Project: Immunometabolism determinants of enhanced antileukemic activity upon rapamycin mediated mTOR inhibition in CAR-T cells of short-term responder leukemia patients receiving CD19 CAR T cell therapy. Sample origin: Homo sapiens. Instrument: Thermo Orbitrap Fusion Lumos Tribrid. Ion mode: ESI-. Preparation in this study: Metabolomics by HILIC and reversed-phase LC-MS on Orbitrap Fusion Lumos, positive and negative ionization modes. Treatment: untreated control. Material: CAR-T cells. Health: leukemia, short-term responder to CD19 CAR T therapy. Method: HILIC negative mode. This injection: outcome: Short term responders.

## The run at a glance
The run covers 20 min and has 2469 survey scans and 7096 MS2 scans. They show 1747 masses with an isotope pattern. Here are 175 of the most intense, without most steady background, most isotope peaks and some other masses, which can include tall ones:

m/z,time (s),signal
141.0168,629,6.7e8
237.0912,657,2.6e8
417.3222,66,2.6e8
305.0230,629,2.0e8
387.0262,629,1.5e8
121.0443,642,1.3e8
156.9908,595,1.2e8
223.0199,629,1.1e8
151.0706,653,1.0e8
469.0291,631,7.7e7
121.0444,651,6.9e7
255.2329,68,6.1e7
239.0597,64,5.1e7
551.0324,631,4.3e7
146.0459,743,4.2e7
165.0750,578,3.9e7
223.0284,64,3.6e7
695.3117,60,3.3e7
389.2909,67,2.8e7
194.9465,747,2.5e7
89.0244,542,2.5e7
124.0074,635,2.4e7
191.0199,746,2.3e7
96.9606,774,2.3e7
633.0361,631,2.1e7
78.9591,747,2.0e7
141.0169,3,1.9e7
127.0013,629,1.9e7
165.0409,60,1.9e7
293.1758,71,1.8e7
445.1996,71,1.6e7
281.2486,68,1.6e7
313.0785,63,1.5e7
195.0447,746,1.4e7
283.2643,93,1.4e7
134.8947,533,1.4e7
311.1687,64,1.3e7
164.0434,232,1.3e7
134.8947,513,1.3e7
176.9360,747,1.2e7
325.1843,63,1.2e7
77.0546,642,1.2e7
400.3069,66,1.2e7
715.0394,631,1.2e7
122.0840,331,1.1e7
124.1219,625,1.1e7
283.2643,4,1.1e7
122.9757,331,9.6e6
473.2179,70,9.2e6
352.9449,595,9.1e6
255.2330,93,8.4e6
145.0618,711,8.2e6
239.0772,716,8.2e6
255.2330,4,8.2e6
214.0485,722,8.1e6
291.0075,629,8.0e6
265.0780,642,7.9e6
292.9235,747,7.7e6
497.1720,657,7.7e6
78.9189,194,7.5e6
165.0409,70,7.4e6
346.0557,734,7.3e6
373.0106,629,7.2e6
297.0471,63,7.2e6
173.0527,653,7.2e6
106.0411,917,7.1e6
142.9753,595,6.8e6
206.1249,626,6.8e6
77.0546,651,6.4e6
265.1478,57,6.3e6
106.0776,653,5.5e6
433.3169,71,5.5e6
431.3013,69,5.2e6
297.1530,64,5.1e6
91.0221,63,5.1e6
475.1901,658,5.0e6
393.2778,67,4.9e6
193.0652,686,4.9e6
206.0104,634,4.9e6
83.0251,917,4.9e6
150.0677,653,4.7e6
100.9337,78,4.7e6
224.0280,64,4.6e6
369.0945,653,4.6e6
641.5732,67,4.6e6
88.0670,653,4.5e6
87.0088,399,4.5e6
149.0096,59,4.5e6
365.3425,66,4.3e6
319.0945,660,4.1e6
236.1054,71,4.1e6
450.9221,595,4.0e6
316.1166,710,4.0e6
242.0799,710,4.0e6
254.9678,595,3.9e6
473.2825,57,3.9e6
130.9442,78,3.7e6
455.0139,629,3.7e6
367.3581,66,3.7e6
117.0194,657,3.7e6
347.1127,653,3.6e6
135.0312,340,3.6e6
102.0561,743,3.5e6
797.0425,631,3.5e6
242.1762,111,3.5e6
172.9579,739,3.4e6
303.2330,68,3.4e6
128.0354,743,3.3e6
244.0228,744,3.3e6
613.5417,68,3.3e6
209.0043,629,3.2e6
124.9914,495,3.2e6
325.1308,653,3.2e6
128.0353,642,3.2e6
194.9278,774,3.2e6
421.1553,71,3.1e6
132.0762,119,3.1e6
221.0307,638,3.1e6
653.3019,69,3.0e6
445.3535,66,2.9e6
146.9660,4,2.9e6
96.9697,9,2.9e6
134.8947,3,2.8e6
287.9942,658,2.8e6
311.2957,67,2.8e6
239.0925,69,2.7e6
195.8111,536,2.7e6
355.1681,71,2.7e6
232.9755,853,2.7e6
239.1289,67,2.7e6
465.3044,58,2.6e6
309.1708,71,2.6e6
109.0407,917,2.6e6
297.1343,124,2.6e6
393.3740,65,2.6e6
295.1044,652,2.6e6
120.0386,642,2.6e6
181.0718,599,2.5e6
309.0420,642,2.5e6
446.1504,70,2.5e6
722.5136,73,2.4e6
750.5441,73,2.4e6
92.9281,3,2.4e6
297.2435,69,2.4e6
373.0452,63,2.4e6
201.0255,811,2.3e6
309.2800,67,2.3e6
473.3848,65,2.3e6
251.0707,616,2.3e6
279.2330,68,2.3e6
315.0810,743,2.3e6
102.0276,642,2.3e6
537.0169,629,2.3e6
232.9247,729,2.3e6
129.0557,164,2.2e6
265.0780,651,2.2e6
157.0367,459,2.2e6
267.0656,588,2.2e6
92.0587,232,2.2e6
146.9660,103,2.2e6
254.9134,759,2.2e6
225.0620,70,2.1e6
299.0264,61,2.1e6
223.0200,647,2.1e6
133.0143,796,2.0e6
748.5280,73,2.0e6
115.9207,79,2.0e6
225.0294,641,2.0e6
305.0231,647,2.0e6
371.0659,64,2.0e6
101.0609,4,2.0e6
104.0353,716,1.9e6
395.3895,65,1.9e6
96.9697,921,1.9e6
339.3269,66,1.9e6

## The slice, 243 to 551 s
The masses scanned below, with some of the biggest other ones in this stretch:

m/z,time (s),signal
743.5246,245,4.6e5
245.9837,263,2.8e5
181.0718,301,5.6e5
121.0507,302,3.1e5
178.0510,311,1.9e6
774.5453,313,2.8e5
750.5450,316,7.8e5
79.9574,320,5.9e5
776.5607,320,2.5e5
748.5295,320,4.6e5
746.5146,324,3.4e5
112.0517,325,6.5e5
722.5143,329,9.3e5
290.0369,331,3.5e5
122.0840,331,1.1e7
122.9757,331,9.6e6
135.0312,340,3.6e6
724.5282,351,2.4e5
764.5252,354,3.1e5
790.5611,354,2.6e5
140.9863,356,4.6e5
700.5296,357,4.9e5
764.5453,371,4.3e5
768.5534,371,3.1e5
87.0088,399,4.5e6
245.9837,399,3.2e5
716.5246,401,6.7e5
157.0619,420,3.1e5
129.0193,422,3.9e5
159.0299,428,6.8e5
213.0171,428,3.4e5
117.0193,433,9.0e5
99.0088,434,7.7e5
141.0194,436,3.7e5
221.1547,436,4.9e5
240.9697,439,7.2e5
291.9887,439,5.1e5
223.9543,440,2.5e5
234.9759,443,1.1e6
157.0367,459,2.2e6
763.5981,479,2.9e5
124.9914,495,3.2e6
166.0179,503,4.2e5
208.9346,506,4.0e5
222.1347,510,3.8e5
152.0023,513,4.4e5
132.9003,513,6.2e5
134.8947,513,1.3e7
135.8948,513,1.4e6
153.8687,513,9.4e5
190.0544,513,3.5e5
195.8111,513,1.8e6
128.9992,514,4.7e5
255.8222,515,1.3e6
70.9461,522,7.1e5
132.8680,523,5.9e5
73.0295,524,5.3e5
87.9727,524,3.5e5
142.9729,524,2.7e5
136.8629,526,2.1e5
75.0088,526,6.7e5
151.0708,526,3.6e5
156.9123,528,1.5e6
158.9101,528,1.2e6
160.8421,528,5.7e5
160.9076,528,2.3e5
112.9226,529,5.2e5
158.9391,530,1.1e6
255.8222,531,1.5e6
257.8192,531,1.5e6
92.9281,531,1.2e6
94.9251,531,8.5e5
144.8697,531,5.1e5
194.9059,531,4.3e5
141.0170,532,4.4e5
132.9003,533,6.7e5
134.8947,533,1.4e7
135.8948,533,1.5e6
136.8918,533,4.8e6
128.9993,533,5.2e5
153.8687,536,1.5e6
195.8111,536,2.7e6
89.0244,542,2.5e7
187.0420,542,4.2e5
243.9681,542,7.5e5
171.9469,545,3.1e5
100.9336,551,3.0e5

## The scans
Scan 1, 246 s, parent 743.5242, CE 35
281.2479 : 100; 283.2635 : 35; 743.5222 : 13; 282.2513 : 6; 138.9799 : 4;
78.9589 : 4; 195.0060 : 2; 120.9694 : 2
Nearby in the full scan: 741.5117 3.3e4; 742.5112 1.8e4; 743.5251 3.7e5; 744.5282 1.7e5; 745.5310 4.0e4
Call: Level 4: C41H77O9P | [M-H]-.
Fragment ions:
  743.5222 = C41H76O9P- (precursor)
  283.2635 = C18H35O2-
  281.2479 = C18H33O2-
  138.9799 = C2H4O5P-

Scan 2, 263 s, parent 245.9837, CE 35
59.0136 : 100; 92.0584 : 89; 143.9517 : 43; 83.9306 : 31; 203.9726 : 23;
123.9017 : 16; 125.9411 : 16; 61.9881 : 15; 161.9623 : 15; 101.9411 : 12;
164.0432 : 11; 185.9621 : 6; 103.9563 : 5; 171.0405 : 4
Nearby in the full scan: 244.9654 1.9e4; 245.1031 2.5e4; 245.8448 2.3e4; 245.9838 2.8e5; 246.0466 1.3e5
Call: Likely inorganic or metal-containing ion.

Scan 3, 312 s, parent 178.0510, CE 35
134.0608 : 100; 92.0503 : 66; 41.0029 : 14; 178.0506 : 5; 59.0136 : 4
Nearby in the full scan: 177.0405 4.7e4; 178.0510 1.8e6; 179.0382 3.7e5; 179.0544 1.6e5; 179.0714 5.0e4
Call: Putatively 4-Acetamidobenzoic acid (C9H9NO3, [M-H]-): c1(NC(C)=O)ccc(C(=O)O)cc1.
Fragment ions:
  178.0506 = C9H8NO3- (precursor)
  134.0608 = C8H8NO- (loss of CO2)
  92.0503 = C6H6N- (loss of C3H2O3)
  59.0136 = C2H3O2- (loss of C7H5NO)
  41.0029 = C2HO- (loss of C7H7NO2)

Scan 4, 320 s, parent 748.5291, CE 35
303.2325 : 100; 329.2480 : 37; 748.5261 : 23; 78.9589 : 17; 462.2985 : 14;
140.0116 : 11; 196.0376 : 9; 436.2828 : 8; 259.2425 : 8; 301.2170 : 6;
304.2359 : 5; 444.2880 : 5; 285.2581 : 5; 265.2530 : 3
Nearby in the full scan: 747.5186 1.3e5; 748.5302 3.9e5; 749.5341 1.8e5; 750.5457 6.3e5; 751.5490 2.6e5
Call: Likely formula C43H76NO7P ([M-H]-, ion C43H75NO7P-). Class: Glycerophospholipids.
Fragment ions:
  748.5261 = C43H75NO7P- (precursor)
  462.2985 = C23H45NO6P-
  444.2880 = C23H43NO5P-
  436.2828 = C21H43NO6P-
  329.2480 = C22H33O2-
  303.2325 = C20H31O2-
  301.2170 = C20H29O2-
  285.2581 = C21H33-
  259.2425 = C19H31-
  196.0376 = C5H11NO5P-
  140.0116 = C2H7NO4P-
  78.9589 = O3P-

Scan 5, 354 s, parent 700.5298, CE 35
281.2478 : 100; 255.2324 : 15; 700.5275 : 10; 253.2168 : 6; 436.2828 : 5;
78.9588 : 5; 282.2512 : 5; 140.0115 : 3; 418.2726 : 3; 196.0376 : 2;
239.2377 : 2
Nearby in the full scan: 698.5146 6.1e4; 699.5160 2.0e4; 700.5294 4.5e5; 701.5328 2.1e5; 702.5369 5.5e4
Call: Likely formula C39H76NO7P ([M-H]-, ion C39H75NO7P-).
Fragment ions:
  700.5275 = C39H75NO7P- (precursor)
  436.2828 = C21H43NO6P-
  281.2478 = C18H33O2-
  255.2324 = C16H31O2-
  253.2168 = C16H29O2-
  78.9588 = O3P-

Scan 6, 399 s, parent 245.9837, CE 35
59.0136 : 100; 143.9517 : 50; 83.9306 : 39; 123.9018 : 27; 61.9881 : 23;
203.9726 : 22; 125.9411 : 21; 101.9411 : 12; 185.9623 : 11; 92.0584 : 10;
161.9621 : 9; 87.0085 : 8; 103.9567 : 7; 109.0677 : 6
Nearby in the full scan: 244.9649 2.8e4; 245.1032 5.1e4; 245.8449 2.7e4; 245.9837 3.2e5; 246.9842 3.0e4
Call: Likely inorganic or metal-containing ion.

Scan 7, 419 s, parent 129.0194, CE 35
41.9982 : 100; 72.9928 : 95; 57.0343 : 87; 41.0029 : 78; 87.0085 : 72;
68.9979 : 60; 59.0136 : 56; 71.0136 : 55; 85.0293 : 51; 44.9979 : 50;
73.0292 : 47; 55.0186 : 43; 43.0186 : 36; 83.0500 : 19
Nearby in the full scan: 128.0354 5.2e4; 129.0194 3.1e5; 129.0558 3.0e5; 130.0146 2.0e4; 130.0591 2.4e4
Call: Composition C5H5O4-; not identified further. The spectrum may be mixed.
Fragment ions:
  87.0085 = C3H3O3- (loss of C2H2O)
  85.0293 = C4H5O2- (loss of CO2)
  73.0292 = C3H5O2- (loss of C2O2)
  72.9928 = C2HO3- (loss of C3H4O)
  71.0136 = C3H3O2- (loss of C2H2O2)
  68.9979 = C3HO2- (loss of C2H4O2)
  59.0136 = C2H3O2- (loss of C3H2O2)
  57.0343 = C3H5O- (loss of C2O3)
  55.0186 = C3H3O- (loss of C2H2O3)
  44.9979 = CHO2- (loss of C4H4O2)
  43.0186 = C2H3O- (loss of C3H2O3)
  41.0029 = C2HO- (loss of C3H4O3)

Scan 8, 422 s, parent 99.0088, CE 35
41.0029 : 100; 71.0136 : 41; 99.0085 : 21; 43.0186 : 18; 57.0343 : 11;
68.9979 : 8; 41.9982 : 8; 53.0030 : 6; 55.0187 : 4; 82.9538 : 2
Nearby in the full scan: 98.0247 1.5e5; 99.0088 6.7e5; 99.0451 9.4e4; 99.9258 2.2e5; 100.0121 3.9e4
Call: Composition C4H3O3-; not identified further.
Fragment ions:
  99.0085 = C4H3O3- (precursor)
  71.0136 = C3H3O2- (loss of CO)
  68.9979 = C3HO2- (loss of CH2O)
  55.0187 = C3H3O- (loss of CO2)
  53.0030 = C3HO- (loss of CH2O2)
  43.0186 = C2H3O- (loss of C2O2)
  41.0029 = C2HO- (loss of C2H2O2)

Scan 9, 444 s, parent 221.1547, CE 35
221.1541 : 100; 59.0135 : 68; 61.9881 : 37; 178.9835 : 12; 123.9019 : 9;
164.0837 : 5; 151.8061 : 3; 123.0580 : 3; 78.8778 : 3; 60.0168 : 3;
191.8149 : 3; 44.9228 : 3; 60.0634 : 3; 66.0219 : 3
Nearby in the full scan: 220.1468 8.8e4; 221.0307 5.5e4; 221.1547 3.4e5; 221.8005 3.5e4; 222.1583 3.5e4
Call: Composition C14H21O2-; not identified further. Class: Benzene and substituted derivatives.
Fragment ions:
  221.1541 = C14H21O2- (precursor)
  59.0135 = C2H3O2- (loss of C12H18)

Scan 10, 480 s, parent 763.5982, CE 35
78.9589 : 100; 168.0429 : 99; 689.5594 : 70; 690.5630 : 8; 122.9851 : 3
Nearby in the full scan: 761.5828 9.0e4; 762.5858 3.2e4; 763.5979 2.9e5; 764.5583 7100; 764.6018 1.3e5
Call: Composition C41H84N2O8P-; not identified further.
Fragment ions:
  689.5594 = C38H78N2O6P- (loss of C3H6O2)
  168.0429 = C4H11NO4P-
  78.9589 = O3P-

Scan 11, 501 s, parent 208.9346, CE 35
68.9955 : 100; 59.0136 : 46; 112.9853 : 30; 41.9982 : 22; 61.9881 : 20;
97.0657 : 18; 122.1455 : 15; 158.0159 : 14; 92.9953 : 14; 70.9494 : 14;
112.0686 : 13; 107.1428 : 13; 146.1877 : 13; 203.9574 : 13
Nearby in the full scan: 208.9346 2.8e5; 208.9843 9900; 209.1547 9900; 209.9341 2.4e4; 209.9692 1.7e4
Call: Formula: undetermined. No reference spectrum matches.

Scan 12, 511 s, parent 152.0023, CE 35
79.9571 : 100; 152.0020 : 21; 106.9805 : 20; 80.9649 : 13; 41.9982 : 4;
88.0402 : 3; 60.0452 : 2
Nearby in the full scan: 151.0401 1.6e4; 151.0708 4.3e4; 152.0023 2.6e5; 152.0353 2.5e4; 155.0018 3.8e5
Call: Likely formula C3H7NO4S ([M-H]-, ion C3H6NO4S-).
Ranked candidates for C3H7NO4S [M-H]-:
  2-formamidoethanesulfonic acid, O=CNCCS(=O)(=O)O (in silico): 19%
  something else: 81%
Fragment ions:
  152.0020 = C3H6NO4S- (precursor)
  106.9805 = C2H3O3S- (loss of CH3NO)
  80.9649 = HO3S- (loss of C3H5NO)
  41.9982 = CNO- (loss of C2H6O3S)

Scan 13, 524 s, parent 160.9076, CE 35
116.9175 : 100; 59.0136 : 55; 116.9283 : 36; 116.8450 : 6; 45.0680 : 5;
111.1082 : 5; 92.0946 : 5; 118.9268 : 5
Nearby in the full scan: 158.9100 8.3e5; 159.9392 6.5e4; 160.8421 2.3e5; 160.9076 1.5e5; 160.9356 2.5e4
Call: Likely inorganic or metal-containing ion. The spectrum may be mixed.

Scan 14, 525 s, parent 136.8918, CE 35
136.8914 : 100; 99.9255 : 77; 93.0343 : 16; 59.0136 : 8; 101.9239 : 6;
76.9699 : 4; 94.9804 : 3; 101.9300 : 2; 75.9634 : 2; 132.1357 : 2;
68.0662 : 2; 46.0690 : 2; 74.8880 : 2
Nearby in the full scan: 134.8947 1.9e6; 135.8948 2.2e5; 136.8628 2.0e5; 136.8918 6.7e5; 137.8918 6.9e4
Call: Formula: undetermined. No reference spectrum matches.

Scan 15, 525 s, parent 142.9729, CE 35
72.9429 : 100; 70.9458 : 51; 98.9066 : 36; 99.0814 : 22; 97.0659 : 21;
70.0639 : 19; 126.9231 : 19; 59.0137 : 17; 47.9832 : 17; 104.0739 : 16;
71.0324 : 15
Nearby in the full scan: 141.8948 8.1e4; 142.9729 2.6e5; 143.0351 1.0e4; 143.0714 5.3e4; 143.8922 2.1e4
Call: Likely inorganic or metal-containing ion.

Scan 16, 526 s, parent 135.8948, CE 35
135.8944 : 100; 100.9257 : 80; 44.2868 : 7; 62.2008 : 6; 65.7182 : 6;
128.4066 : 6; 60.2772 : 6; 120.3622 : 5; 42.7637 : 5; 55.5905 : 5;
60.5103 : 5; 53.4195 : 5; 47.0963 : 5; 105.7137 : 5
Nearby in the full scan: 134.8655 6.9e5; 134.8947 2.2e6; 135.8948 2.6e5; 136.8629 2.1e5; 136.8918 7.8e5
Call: Likely inorganic or metal-containing ion. This scan alone may not settle the call.

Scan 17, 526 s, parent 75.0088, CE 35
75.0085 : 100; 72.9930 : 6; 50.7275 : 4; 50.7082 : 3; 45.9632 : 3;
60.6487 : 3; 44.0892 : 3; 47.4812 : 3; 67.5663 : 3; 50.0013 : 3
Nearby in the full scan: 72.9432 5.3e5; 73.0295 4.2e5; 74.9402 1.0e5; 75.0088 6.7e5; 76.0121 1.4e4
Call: Likely formula C2H4O3 ([M-H]-, ion C2H3O3-).

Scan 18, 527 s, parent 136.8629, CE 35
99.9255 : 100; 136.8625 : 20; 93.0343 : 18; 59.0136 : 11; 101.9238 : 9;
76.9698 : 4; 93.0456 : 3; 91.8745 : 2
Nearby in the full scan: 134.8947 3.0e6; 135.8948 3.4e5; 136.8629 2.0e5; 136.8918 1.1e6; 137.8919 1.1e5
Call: Likely inorganic or metal-containing ion. The spectrum may be mixed.

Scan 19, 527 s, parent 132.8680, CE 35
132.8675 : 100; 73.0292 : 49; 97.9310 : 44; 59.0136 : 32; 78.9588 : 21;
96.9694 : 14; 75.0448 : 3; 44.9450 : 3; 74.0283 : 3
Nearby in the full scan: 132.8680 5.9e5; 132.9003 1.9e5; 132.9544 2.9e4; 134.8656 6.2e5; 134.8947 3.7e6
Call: Formula: undetermined. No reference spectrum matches.

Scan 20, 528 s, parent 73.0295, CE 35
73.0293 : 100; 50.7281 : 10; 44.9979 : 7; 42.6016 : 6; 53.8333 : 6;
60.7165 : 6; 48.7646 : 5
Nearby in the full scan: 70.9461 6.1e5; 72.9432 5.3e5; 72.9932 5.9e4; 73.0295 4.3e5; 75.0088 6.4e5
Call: Composition C3H5O2-; not identified further. This scan alone may not settle the call. The spectrum may be mixed.

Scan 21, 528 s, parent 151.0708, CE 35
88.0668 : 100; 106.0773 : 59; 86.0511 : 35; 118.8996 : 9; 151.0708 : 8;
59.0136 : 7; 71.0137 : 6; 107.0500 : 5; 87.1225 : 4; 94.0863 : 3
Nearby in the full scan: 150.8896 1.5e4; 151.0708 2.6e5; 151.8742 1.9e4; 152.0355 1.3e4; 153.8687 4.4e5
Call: By mass alone: 59.0136 C2H3O2-. Formula: undetermined. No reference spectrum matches.

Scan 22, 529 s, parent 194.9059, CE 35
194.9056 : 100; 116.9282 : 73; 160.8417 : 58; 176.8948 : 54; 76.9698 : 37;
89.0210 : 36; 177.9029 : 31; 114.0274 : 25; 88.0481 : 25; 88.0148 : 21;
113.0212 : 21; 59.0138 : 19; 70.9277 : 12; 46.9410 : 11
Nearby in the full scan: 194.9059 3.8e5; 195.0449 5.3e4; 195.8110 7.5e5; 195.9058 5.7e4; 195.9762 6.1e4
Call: Losses from the precursor: H2O to 176.8948. Formula: undetermined. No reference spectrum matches.

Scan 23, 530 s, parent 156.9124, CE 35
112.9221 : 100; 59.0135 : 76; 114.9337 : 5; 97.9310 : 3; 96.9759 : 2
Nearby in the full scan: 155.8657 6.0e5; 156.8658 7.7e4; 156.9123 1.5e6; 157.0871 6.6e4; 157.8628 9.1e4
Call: Losses from the precursor: CO2 to 112.9221. Formula: undetermined. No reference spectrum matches.

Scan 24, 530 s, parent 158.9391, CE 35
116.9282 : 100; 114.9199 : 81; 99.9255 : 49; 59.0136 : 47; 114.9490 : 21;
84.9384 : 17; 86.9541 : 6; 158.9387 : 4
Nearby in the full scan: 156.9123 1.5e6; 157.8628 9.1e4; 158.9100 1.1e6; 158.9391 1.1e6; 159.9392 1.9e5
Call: Likely inorganic or metal-containing ion. The spectrum may be mixed.

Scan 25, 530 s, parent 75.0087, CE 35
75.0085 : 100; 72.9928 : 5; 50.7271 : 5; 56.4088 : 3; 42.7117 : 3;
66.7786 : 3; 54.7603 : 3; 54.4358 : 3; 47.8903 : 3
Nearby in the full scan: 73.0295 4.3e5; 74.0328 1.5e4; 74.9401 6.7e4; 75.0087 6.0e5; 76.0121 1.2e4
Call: Composition C2H3O3-; not identified further. This scan alone may not settle the call.

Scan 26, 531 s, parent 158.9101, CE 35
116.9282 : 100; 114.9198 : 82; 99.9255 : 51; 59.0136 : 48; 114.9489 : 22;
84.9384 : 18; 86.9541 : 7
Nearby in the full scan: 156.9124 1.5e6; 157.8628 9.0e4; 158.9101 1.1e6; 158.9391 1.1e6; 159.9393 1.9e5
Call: Likely inorganic or metal-containing ion. The spectrum may be mixed.

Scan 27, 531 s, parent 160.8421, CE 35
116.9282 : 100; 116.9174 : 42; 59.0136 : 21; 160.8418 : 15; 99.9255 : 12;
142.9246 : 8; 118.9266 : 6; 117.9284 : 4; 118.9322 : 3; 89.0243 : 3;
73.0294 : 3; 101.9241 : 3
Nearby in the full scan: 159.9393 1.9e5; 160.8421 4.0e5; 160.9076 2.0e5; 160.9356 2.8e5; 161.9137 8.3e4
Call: Likely inorganic or metal-containing ion. The spectrum may be mixed.

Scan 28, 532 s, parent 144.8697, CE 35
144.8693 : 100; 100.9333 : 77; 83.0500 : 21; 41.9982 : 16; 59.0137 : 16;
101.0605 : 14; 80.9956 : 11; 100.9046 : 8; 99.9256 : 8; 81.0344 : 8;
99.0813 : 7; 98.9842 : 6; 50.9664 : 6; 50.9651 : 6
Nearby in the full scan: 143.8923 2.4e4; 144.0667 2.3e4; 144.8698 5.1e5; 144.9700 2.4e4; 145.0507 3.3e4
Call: Formula: undetermined. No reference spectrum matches.

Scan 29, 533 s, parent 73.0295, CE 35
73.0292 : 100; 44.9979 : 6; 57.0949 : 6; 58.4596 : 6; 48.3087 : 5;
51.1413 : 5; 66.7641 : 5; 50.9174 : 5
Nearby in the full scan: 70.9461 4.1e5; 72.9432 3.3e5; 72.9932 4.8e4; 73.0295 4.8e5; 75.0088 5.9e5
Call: Composition C3H5O2-; not identified further. This scan alone may not settle the call.

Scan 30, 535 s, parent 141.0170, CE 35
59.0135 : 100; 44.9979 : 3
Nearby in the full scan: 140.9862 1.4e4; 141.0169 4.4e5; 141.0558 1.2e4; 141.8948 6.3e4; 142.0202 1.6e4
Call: Composition C4H6NaO4-; not identified further. Another ion of the same compound would help confirm this.
Fragment ions:
  59.0135 = C2H3O2- (loss of C2H3NaO2)

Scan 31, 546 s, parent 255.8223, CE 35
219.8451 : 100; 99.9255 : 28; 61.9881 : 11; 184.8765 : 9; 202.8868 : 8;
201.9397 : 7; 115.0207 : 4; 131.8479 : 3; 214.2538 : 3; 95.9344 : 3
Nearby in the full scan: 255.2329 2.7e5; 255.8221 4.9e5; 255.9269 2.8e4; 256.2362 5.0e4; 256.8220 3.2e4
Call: Likely inorganic or metal-containing ion. This scan alone may not settle the call.

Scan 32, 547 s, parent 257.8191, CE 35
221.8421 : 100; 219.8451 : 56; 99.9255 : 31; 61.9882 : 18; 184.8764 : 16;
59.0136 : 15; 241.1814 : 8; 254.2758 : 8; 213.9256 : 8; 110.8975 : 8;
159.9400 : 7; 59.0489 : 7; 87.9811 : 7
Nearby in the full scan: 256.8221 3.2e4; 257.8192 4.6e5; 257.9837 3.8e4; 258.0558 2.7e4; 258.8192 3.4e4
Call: Likely inorganic or metal-containing ion.

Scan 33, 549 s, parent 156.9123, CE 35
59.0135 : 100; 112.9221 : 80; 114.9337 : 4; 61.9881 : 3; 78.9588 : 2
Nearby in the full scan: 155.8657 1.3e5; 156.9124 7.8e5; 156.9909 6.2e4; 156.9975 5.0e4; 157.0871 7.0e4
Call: Losses from the precursor: CO2 to 112.9221. Formula: undetermined. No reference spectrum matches.

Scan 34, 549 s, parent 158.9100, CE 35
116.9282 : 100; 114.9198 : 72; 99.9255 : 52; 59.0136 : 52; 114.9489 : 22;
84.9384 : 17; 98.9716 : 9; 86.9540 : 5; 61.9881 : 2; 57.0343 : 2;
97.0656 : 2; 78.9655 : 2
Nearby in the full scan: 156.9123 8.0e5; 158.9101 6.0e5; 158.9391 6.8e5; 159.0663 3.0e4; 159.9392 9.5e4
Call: Likely inorganic or metal-containing ion. The spectrum may be mixed.

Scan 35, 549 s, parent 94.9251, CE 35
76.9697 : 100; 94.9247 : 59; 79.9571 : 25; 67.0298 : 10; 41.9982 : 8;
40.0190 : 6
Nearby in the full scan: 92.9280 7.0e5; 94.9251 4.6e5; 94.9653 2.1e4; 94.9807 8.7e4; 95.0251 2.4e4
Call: Likely inorganic or metal-containing ion.

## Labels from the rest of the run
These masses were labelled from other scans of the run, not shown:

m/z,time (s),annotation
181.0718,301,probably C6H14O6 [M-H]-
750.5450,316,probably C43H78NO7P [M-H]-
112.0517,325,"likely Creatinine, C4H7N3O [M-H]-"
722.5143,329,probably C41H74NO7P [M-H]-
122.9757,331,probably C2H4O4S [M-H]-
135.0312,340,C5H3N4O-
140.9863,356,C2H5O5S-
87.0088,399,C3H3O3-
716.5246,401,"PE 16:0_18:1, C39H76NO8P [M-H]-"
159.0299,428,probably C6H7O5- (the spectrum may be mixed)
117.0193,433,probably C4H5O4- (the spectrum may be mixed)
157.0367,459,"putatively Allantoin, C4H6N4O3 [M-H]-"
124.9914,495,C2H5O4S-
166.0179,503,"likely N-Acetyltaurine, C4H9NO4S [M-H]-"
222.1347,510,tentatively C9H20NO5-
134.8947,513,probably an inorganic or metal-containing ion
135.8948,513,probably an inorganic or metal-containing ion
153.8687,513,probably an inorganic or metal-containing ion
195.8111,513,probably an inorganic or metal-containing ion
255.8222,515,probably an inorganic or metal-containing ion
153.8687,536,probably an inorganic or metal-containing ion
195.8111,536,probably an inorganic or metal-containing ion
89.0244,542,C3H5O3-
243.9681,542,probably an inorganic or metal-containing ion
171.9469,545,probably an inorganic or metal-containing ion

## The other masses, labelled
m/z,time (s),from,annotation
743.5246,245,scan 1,probably C41H77O9P [M-H]-
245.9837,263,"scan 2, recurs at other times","probably an inorganic or metal-containing ion (perhaps background, or a peak's tail)"
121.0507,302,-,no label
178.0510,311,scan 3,"putatively 4-Acetamidobenzoic acid, C9H9NO3 [M-H]-"
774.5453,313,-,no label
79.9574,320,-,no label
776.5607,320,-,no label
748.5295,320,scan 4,probably C43H76NO7P [M-H]-
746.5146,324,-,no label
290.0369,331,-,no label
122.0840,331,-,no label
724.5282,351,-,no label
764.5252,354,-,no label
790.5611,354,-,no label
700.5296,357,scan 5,probably C39H76NO7P [M-H]-
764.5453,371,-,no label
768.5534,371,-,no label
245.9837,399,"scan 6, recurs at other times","probably an inorganic or metal-containing ion (perhaps background, or a peak's tail)"
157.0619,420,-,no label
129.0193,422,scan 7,C5H5O4- (the spectrum may be mixed)
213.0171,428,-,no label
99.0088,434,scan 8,C4H3O3-
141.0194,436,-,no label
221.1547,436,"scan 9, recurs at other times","C14H21O2- (perhaps background, or a peak's tail)"
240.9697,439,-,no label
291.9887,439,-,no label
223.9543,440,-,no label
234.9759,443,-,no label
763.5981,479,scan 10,C41H84N2O8P-
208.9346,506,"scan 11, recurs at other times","no label (perhaps background, or a peak's tail)"
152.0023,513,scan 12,probably C3H7NO4S [M-H]-
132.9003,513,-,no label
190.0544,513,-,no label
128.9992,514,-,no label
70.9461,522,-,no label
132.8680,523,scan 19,no label
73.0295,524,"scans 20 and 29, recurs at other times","probably C3H5O2- (the spectrum may be mixed) (perhaps background, or a peak's tail)"
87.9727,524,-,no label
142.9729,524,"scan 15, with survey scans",probably an isotope peak of 140.9759
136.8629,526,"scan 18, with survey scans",probably an isotope peak of 134.8655
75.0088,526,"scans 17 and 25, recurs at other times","probably C2H4O3 [M-H]- (perhaps background, or a peak's tail)"
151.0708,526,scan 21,no label
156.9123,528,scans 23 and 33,no label
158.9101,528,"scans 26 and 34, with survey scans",probably an isotope peak of 156.9123
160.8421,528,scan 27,probably an inorganic or metal-containing ion
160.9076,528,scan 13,probably an inorganic or metal-containing ion
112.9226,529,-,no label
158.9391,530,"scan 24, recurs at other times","probably an inorganic or metal-containing ion (perhaps background, or a peak's tail)"
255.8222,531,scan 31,probably an inorganic or metal-containing ion
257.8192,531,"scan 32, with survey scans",probably an isotope peak of 255.8222
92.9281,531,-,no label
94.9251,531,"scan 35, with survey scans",probably an isotope peak of 92.9281
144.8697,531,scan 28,no label
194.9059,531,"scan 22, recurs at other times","no label (perhaps background, or a peak's tail)"
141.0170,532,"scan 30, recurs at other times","probably C4H6NaO4- (perhaps background, or a peak's tail)"
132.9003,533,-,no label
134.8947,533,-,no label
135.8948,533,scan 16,probably an inorganic or metal-containing ion
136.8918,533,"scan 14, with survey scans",probably an isotope peak of 134.8947
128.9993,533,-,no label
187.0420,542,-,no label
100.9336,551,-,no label